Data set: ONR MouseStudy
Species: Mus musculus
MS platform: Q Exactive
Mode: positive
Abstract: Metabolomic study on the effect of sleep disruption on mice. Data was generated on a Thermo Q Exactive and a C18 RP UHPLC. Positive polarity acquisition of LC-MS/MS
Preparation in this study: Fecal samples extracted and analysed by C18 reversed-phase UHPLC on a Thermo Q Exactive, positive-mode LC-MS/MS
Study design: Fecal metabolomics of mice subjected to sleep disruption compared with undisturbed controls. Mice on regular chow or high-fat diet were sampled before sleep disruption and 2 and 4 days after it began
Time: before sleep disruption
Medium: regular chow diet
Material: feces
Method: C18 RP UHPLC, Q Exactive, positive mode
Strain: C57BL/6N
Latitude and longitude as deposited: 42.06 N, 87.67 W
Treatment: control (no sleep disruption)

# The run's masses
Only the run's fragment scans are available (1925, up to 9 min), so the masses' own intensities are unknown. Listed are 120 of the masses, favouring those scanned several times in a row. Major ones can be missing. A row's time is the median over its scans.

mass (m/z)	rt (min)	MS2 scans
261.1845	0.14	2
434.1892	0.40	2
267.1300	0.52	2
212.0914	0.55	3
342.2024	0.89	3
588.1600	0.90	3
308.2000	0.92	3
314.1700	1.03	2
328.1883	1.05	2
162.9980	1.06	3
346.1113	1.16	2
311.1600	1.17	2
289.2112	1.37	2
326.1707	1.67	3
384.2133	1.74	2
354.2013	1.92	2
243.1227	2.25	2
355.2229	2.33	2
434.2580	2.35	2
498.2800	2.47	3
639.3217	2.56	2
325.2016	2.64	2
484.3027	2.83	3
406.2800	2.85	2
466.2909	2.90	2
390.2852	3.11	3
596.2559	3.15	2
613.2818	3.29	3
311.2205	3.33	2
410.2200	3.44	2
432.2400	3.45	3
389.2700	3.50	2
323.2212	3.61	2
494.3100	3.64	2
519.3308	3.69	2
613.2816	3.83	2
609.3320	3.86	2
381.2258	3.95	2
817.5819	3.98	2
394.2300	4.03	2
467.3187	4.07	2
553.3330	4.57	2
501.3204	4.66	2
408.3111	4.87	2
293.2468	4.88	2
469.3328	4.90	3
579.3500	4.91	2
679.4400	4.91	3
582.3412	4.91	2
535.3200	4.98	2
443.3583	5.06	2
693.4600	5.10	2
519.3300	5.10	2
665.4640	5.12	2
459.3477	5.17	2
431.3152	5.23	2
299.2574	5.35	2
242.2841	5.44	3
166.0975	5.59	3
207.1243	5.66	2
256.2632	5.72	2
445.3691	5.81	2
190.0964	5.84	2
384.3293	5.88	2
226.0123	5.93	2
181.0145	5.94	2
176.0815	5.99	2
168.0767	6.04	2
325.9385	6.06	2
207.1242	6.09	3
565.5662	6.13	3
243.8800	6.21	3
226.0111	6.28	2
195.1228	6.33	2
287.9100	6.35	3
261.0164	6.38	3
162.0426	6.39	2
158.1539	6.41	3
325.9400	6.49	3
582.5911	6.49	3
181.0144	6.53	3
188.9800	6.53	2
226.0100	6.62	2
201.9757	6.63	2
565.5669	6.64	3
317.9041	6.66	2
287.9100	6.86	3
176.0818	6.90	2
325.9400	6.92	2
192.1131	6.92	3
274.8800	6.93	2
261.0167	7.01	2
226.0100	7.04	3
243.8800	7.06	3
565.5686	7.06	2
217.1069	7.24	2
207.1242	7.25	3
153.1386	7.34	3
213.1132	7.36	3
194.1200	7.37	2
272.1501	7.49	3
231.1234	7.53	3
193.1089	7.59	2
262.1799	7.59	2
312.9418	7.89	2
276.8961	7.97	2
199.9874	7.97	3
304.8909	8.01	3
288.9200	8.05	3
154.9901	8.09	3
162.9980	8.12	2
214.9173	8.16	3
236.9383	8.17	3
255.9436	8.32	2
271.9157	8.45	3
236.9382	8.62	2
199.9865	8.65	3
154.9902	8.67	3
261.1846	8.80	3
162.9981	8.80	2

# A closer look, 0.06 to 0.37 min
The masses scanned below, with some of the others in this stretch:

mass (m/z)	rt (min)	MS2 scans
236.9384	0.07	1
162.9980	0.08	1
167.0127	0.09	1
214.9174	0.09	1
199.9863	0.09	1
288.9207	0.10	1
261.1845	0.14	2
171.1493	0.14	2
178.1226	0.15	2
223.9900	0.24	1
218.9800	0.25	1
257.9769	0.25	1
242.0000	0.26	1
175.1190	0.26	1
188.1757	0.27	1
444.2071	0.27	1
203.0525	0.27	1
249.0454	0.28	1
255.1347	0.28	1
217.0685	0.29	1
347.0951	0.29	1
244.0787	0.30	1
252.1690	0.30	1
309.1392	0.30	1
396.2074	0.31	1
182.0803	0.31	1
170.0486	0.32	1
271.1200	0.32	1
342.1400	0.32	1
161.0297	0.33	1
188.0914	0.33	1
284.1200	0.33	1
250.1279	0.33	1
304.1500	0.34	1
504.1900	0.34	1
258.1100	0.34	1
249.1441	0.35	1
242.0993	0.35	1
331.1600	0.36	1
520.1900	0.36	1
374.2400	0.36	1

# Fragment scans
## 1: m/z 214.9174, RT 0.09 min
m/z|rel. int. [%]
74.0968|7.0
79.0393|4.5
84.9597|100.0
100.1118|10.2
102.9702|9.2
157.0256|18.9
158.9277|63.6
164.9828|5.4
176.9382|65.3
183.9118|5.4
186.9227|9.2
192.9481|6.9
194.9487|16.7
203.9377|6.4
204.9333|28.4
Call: Reads as inorganic or metal-containing ion.

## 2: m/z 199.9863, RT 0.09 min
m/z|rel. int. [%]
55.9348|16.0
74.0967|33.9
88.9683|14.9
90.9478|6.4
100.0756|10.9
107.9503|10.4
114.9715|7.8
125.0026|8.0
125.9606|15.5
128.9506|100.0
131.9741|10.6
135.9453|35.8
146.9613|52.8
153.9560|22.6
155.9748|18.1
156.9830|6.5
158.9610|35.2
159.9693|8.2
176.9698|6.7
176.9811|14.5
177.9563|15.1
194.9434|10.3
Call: Reads as inorganic or metal-containing ion.

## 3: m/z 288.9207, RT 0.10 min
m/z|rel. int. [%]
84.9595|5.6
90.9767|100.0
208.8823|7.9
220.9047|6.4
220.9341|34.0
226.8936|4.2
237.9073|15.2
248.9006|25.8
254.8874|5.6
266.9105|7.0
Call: Reads as inorganic or metal-containing ion.

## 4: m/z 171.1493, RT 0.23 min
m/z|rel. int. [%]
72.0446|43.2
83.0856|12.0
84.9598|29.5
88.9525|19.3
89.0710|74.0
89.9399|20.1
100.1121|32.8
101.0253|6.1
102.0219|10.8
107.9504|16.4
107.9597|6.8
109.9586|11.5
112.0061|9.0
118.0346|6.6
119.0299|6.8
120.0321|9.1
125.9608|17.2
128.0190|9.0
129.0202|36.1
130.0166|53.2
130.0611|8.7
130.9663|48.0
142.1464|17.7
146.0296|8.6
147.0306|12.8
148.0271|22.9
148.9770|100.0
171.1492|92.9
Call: C9H19N2O+; most likely C9H18N2O as [M+H]+. No structure assigned. Some main peaks are unassigned, so the spectrum may be mixed.

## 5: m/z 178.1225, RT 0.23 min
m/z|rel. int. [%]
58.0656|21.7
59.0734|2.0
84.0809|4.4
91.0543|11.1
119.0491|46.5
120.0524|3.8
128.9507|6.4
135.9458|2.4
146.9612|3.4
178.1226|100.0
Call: [M]+ of C11H16NO; a weak lead is trimethyl(phenacyl)azanium, C[N+](C)(C)CC(=O)c1ccccc1 or something close to it.
Structure candidates for C11H16NO [M]+, most likely first:
trimethyl(phenacyl)azanium, C[N+](C)(C)CC(=O)c1ccccc1 (44%)
something else (56%)
Fragment ions:
58.0656 = C3H8N+
84.0809 = C5H10N+ (C6H6O lost)
91.0543 = C7H7+ (C4H9NO lost)
119.0491 = C8H7O+ (C3H9N lost)
178.1226 = C11H16NO+ (precursor)

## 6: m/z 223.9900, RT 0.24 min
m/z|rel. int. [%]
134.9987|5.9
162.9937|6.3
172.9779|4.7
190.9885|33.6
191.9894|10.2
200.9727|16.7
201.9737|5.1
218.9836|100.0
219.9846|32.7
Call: Reads as metal adduct ion.

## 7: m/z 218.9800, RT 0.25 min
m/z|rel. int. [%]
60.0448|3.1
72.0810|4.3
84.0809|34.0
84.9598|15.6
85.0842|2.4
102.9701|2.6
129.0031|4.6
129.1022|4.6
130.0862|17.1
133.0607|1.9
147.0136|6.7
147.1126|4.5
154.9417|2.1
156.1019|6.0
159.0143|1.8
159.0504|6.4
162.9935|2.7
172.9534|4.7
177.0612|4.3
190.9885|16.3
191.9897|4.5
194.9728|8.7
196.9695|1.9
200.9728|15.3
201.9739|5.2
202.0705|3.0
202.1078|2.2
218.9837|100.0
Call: Reads as inorganic or metal-containing ion. A better scan would help confirm this.

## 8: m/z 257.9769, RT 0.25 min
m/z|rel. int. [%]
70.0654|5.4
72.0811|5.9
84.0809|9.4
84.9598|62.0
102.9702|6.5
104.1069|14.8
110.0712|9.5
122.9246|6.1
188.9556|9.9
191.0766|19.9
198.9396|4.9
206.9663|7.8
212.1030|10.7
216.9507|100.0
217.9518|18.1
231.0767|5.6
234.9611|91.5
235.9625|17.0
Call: Reads as inorganic or metal-containing ion.

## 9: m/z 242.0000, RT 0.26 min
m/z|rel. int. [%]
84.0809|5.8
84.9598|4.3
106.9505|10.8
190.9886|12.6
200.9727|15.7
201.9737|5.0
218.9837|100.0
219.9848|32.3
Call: Reads as inorganic or metal-containing ion.

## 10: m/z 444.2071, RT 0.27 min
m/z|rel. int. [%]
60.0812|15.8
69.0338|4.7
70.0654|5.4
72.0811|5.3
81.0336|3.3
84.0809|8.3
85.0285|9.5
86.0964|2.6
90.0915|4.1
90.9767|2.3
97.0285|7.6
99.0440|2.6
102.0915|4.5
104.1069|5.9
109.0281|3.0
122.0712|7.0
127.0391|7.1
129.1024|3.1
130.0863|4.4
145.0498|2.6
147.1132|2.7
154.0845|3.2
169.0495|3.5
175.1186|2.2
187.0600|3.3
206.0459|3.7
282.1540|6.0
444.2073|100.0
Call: Neutral losses: C6H10O5 to 282.1540. Low-mass fragments fit 104.1069 C5H14NO+, 90.0915 C4H12NO+, 86.0964 C5H12N+, 85.0285 C4H5O2+, 84.0809 C5H10N+, 72.0811 C4H10N+, 70.0654 C4H8N+, 60.0812 C3H10N+. Often a marker: 104.1069 (choline), 86.0964 (leucine or isoleucine immonium), 85.0285 (the acylcarnitine marker); isomers are possible.

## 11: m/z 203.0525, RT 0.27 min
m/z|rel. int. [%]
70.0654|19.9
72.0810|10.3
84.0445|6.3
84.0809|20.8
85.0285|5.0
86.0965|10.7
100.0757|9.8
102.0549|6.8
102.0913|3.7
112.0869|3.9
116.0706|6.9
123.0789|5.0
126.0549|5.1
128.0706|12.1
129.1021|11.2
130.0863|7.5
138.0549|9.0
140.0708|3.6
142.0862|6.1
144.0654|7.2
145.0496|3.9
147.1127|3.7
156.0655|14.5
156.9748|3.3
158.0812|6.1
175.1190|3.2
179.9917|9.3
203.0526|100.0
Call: Low-mass fragments fit 84.0445 C4H6NO+. Often a marker: 84.0445 (glutamate or glutamine fragment); isomers are possible.

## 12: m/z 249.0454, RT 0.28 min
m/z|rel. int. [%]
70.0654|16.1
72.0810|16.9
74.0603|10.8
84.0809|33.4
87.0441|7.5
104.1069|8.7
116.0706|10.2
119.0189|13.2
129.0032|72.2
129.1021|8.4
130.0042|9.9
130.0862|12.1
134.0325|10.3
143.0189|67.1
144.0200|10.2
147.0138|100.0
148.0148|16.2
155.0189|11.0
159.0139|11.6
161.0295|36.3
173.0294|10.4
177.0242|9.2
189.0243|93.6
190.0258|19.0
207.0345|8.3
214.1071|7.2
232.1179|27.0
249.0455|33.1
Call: Neutral losses: C2H4O2 to 189.0243.

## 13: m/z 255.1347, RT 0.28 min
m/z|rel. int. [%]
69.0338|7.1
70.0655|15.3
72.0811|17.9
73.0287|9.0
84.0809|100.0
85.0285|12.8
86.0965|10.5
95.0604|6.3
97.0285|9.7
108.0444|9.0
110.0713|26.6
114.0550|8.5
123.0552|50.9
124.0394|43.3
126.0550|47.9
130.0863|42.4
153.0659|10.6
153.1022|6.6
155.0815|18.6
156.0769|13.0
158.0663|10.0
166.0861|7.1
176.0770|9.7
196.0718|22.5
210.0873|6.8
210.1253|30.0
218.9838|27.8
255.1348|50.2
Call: Ion formula probably C12H19N2O4+. A better scan would help confirm this.
Structure candidates for C12H18N2O4 [M+H]+, most likely first:
Pyridosine, Cc1cc(=O)c(O)cn1CCCCC(N)C(=O)O (12%)
Furosine, NC(CCCCNCC(=O)c1ccco1)C(=O)O (3%)
something else (85%)
Fragment ions:
69.0338 = C4H5O+
70.0655 = C4H8N+
72.0811 = C4H10N+
73.0287 = C3H5O2+
84.0809 = C5H10N+
85.0285 = C4H5O2+
86.0965 = C5H12N+
95.0604 = C5H7N2+
97.0285 = C5H5O2+
108.0444 = C6H6NO+
114.0550 = C5H8NO2+
123.0552 = C6H7N2O+
124.0394 = C6H6NO2+
126.0550 = C6H8NO2+
130.0863 = C6H12NO2+
153.0659 = C7H9N2O2+
153.1022 = C8H13N2O+
155.0815 = C7H11N2O2+
166.0861 = C9H12NO2+ (C3H7NO2 lost)
196.0718 = C10H12O4+•
255.1348 = C12H19N2O4+ (precursor)

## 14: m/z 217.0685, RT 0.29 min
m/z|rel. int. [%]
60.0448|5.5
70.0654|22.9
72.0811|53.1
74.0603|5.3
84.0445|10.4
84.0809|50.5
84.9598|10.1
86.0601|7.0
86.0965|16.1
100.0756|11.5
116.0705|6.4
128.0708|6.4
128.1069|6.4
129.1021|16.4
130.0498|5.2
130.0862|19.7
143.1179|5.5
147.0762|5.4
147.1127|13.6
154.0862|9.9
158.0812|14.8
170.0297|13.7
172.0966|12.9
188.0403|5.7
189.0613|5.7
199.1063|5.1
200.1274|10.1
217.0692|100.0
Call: Low-mass fragments fit 86.0601 C4H8NO+, 84.0445 C4H6NO+, 74.0603 C3H8NO+, 70.0654 C4H8N+, 60.0448 C2H6NO+. Often a marker: 84.0445 (glutamate or glutamine fragment), 70.0654 (proline immonium); isomers are possible.

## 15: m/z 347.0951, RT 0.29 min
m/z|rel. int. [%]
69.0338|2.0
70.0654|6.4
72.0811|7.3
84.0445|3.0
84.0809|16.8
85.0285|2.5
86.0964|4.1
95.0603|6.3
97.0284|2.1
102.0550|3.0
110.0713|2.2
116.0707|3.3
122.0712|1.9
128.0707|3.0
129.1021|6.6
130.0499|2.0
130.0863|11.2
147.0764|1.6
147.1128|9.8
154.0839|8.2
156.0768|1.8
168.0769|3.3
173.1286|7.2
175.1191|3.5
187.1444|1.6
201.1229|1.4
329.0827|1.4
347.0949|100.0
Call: Low-mass fragments fit 130.0499 C5H8NO3+, 116.0707 C5H10NO2+, 102.0550 C4H8NO2+, 95.0603 C5H7N2+, 86.0964 C5H12N+, 85.0285 C4H5O2+, 84.0809 C5H10N+, 84.0445 C4H6NO+, 72.0811 C4H10N+, 70.0654 C4H8N+. Often a marker: 86.0964 (leucine or isoleucine immonium), 84.0809 (lysine or pipecolate immonium), 84.0445 (glutamate or glutamine fragment); isomers are possible.

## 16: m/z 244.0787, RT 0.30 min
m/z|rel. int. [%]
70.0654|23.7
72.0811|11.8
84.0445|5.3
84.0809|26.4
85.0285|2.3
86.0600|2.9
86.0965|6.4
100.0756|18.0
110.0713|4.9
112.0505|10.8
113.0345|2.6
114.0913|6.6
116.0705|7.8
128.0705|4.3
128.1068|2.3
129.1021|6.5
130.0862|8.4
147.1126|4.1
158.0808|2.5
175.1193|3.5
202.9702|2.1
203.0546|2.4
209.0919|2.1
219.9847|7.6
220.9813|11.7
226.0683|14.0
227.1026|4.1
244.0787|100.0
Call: C8H15NNaO6+; most likely C8H15NO6 as [M+Na]+. No structure assigned. A better scan would help confirm this.
Structure candidates for C8H15NO6 [M+Na]+, most likely first:
N-acetylglucosamine, CC(=O)NC1C(O)OC(CO)C(O)C1O (43%)
N-Acetyl-D-Mannosamine, CC(=O)NC(C=O)C(O)C(O)C(O)CO (7%)
CN(C=O)C1C(O)OC(CO)C(O)C1O (6%)
something else (44%)
Fragment ions:
70.0654 = C4H8N+
72.0811 = C4H10N+
84.0445 = C4H6NO+
84.0809 = C5H10N+
85.0285 = C4H5O2+
86.0600 = C4H8NO+
86.0965 = C5H12N+
100.0756 = C5H10NO+
114.0913 = C6H12NO+
116.0705 = C5H10NO2+
128.0705 = C6H10NO2+
130.0862 = C6H12NO2+
158.0808 = C7H12NO3+ (CH3NaO3 lost)
203.0546 = C8H11O6+
226.0683 = C8H13NNaO5+ (H2O lost)
244.0787 = C8H15NNaO6+ (precursor)

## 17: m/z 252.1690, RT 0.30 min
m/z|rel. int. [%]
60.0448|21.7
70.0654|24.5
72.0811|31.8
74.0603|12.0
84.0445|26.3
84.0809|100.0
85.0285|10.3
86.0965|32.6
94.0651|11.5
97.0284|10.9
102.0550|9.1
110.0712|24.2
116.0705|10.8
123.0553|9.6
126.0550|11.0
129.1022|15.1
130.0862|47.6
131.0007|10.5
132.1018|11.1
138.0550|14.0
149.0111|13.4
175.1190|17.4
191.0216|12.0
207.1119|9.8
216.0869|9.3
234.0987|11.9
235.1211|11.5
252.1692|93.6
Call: Ion formula probably C13H22N3O2+. The call may need more than this one scan.
Structure candidates for C13H22N3O2 [M]+, most likely first:
CN(C)c1cc[n+](CCCCC(N)C(=O)O)cc1 (in silico) (11%)
something else (89%)
Fragment ions:
60.0448 = C2H6NO+
70.0654 = C4H8N+
72.0811 = C4H10N+
74.0603 = C3H8NO+
84.0445 = C4H6NO+
84.0809 = C5H10N+
85.0285 = C4H5O2+
86.0965 = C5H12N+
94.0651 = C6H8N+
97.0284 = C5H5O2+
102.0550 = C4H8NO2+
110.0712 = C5H8N3+
116.0705 = C5H10NO2+
123.0553 = C6H7N2O+
126.0550 = C6H8NO2+
129.1022 = C6H13N2O+
130.0862 = C6H12NO2+
132.1018 = C6H14NO2+
138.0550 = C7H8NO2+
207.1119 = C11H15N2O2+ (C2H7N lost)
252.1692 = C13H22N3O2+ (precursor)

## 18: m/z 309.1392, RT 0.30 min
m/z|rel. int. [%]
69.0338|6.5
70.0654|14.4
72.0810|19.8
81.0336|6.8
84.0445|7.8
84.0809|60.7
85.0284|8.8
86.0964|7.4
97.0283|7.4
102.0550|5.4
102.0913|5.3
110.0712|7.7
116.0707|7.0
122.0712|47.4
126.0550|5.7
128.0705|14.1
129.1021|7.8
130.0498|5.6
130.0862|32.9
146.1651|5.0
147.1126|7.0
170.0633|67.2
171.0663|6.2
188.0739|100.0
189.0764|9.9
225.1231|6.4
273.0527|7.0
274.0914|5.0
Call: [M]+ of C14H21N4O2S; best candidate, uncertain: Cc1ncc(C[n+]2c(CCO)sc(CCO)c2C)c(N)n1.
Structure candidates for C14H21N4O2S [M]+, most likely first:
Cc1ncc(C[n+]2c(CCO)sc(CCO)c2C)c(N)n1 (52%)
Cc1ncc(C[n+]2c(C(C)O)sc(CCO)c2C)c(N)n1 (3%)
something else (45%)
Fragment ions:
69.0338 = C4H5O+
70.0654 = C4H8N+
72.0810 = C4H10N+
81.0336 = C5H5O+
84.0445 = C4H6NO+
84.0809 = C5H10N+
85.0284 = C4H5O2+
86.0964 = C5H12N+
97.0283 = C5H5O2+
102.0550 = C4H8NO2+
102.0913 = C5H12NO+
110.0712 = C5H8N3+
116.0707 = C5H10NO2+
122.0712 = C6H8N3+
126.0550 = C6H8NO2+
128.0705 = C6H10NO2+
129.1021 = C6H13N2O+
130.0862 = C6H12NO2+
147.1126 = C6H15N2O2+
170.0633 = C8H12NOS+
188.0739 = C8H14NO2S+

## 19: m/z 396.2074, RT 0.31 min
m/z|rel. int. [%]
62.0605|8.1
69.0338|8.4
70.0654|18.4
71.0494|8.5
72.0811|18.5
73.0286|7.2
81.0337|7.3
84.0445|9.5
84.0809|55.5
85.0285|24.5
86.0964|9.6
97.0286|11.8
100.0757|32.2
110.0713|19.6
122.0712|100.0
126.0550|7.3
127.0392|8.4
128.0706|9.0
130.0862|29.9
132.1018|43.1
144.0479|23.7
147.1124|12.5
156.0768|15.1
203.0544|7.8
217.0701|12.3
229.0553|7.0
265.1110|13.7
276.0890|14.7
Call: Low-mass fragments fit 147.1124 C6H15N2O2+, 86.0964 C5H12N+, 85.0285 C4H5O2+, 84.0809 C5H10N+, 84.0445 C4H6NO+, 73.0286 C3H5O2+, 72.0811 C4H10N+, 70.0654 C4H8N+, 62.0605 C2H8NO+. Often a marker: 84.0809 (lysine or pipecolate immonium), 70.0654 (proline immonium); isomers are possible.

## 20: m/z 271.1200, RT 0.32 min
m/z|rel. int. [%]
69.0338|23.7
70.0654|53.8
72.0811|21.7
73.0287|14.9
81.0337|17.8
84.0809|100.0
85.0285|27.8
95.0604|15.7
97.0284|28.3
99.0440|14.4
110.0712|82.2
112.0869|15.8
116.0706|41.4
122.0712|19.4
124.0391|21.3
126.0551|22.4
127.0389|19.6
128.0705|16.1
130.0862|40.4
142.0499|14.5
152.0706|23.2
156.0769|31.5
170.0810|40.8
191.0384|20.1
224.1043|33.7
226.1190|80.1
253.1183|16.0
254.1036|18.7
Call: Low-mass fragments fit 116.0706 C5H10NO2+, 95.0604 C5H7N2+, 85.0285 C4H5O2+, 84.0809 C5H10N+, 73.0287 C3H5O2+, 72.0811 C4H10N+, 70.0654 C4H8N+. Often a marker: 84.0809 (lysine or pipecolate immonium), 70.0654 (proline immonium); isomers are possible.

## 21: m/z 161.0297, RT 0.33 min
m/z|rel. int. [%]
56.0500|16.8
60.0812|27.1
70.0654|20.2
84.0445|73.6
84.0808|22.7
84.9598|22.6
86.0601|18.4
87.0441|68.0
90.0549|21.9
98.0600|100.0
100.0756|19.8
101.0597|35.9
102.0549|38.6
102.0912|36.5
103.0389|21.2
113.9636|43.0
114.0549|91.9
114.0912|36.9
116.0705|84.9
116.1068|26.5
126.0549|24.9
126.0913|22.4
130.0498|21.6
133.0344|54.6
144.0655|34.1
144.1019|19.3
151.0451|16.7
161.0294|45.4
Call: Neutral losses: CO to 133.0344. Low-mass fragments fit 90.0549 C3H8NO2+.

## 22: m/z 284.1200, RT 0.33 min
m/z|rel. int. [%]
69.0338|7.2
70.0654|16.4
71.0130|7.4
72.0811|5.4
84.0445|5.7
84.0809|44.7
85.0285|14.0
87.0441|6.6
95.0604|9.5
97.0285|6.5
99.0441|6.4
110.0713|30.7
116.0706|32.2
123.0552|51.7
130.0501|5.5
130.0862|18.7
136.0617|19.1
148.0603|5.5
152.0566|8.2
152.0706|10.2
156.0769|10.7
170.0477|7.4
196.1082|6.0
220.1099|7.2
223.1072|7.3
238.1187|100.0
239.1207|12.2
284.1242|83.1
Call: Low-mass fragments fit 130.0501 C5H8NO3+, 116.0706 C5H10NO2+, 95.0604 C5H7N2+, 87.0441 C4H7O2+, 85.0285 C4H5O2+, 84.0809 C5H10N+, 84.0445 C4H6NO+, 72.0811 C4H10N+, 71.0130 C3H3O2+, 70.0654 C4H8N+. Often a marker: 84.0809 (lysine or pipecolate immonium), 70.0654 (proline immonium); isomers are possible.

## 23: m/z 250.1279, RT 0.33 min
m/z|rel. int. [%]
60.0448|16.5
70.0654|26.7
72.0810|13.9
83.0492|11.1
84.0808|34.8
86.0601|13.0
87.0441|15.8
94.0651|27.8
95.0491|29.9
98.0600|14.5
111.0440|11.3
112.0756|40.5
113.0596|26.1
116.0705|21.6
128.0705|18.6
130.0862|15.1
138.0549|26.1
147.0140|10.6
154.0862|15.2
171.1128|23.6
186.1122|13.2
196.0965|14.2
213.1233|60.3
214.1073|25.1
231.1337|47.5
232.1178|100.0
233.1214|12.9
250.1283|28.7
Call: C10H20NO6+; most likely C10H19NO6 as [M+H]+. No structure assigned.
Fragment ions:
60.0448 = C2H6NO+
70.0654 = C4H8N+
72.0810 = C4H10N+
83.0492 = C5H7O+
84.0808 = C5H10N+
86.0601 = C4H8NO+
87.0441 = C4H7O2+
94.0651 = C6H8N+
95.0491 = C6H7O+
98.0600 = C5H8NO+
111.0440 = C6H7O2+
112.0756 = C6H10NO+
113.0596 = C6H9O2+
116.0705 = C5H10NO2+
128.0705 = C6H10NO2+
130.0862 = C6H12NO2+
138.0549 = C7H8NO2+
154.0862 = C8H12NO2+
186.1122 = C9H16NO3+ (CH2O2 + H2O lost)
196.0965 = C10H14NO3+ (3 H2O lost)
214.1073 = C10H16NO4+ (2 H2O lost)
232.1178 = C10H18NO5+ (H2O lost)
250.1283 = C10H20NO6+ (precursor)

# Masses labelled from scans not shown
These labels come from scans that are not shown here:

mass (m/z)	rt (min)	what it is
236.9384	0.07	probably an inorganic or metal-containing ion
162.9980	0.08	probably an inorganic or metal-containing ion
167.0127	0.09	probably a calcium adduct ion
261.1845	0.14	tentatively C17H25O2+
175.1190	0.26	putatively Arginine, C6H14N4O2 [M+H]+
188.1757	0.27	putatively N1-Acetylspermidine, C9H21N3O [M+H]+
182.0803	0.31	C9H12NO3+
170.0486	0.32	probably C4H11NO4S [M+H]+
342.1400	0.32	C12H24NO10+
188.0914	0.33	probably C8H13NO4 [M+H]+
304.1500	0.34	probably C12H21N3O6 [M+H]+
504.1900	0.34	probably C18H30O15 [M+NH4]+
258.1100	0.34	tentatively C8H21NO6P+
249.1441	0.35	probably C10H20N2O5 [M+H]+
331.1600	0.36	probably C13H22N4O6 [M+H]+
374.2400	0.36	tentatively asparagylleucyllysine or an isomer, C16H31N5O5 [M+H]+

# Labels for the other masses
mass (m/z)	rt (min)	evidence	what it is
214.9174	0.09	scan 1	probably an inorganic or metal-containing ion
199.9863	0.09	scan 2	probably an inorganic or metal-containing ion
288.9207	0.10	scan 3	probably an inorganic or metal-containing ion
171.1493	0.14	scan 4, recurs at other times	probably C9H18N2O [M+H]+ (the spectrum may be mixed) (perhaps background, or a peak's tail)
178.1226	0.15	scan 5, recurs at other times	tentatively trimethyl(phenacyl)azanium or an isomer, C11H16NO [M]+ (perhaps background, or a peak's tail)
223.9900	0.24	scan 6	probably a metal adduct ion
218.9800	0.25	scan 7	probably an inorganic or metal-containing ion
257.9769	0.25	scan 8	probably an inorganic or metal-containing ion
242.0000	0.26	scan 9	probably an inorganic or metal-containing ion
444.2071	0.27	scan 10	unknown
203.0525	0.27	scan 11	unknown
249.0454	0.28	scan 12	unknown
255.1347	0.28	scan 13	tentatively C12H19N2O4+
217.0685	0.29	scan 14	unknown
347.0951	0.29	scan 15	unknown
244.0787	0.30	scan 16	probably C8H15NO6 [M+Na]+
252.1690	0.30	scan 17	tentatively C13H22N3O2+
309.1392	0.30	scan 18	tentatively Cc1ncc(C[n+]2c(CCO)sc(CCO)c2C)c(N)n1, C14H21N4O2S [M]+
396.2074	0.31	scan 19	unknown
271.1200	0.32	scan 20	unknown
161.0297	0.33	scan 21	unknown
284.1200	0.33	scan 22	unknown
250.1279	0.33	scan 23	probably C10H19NO6 [M+H]+
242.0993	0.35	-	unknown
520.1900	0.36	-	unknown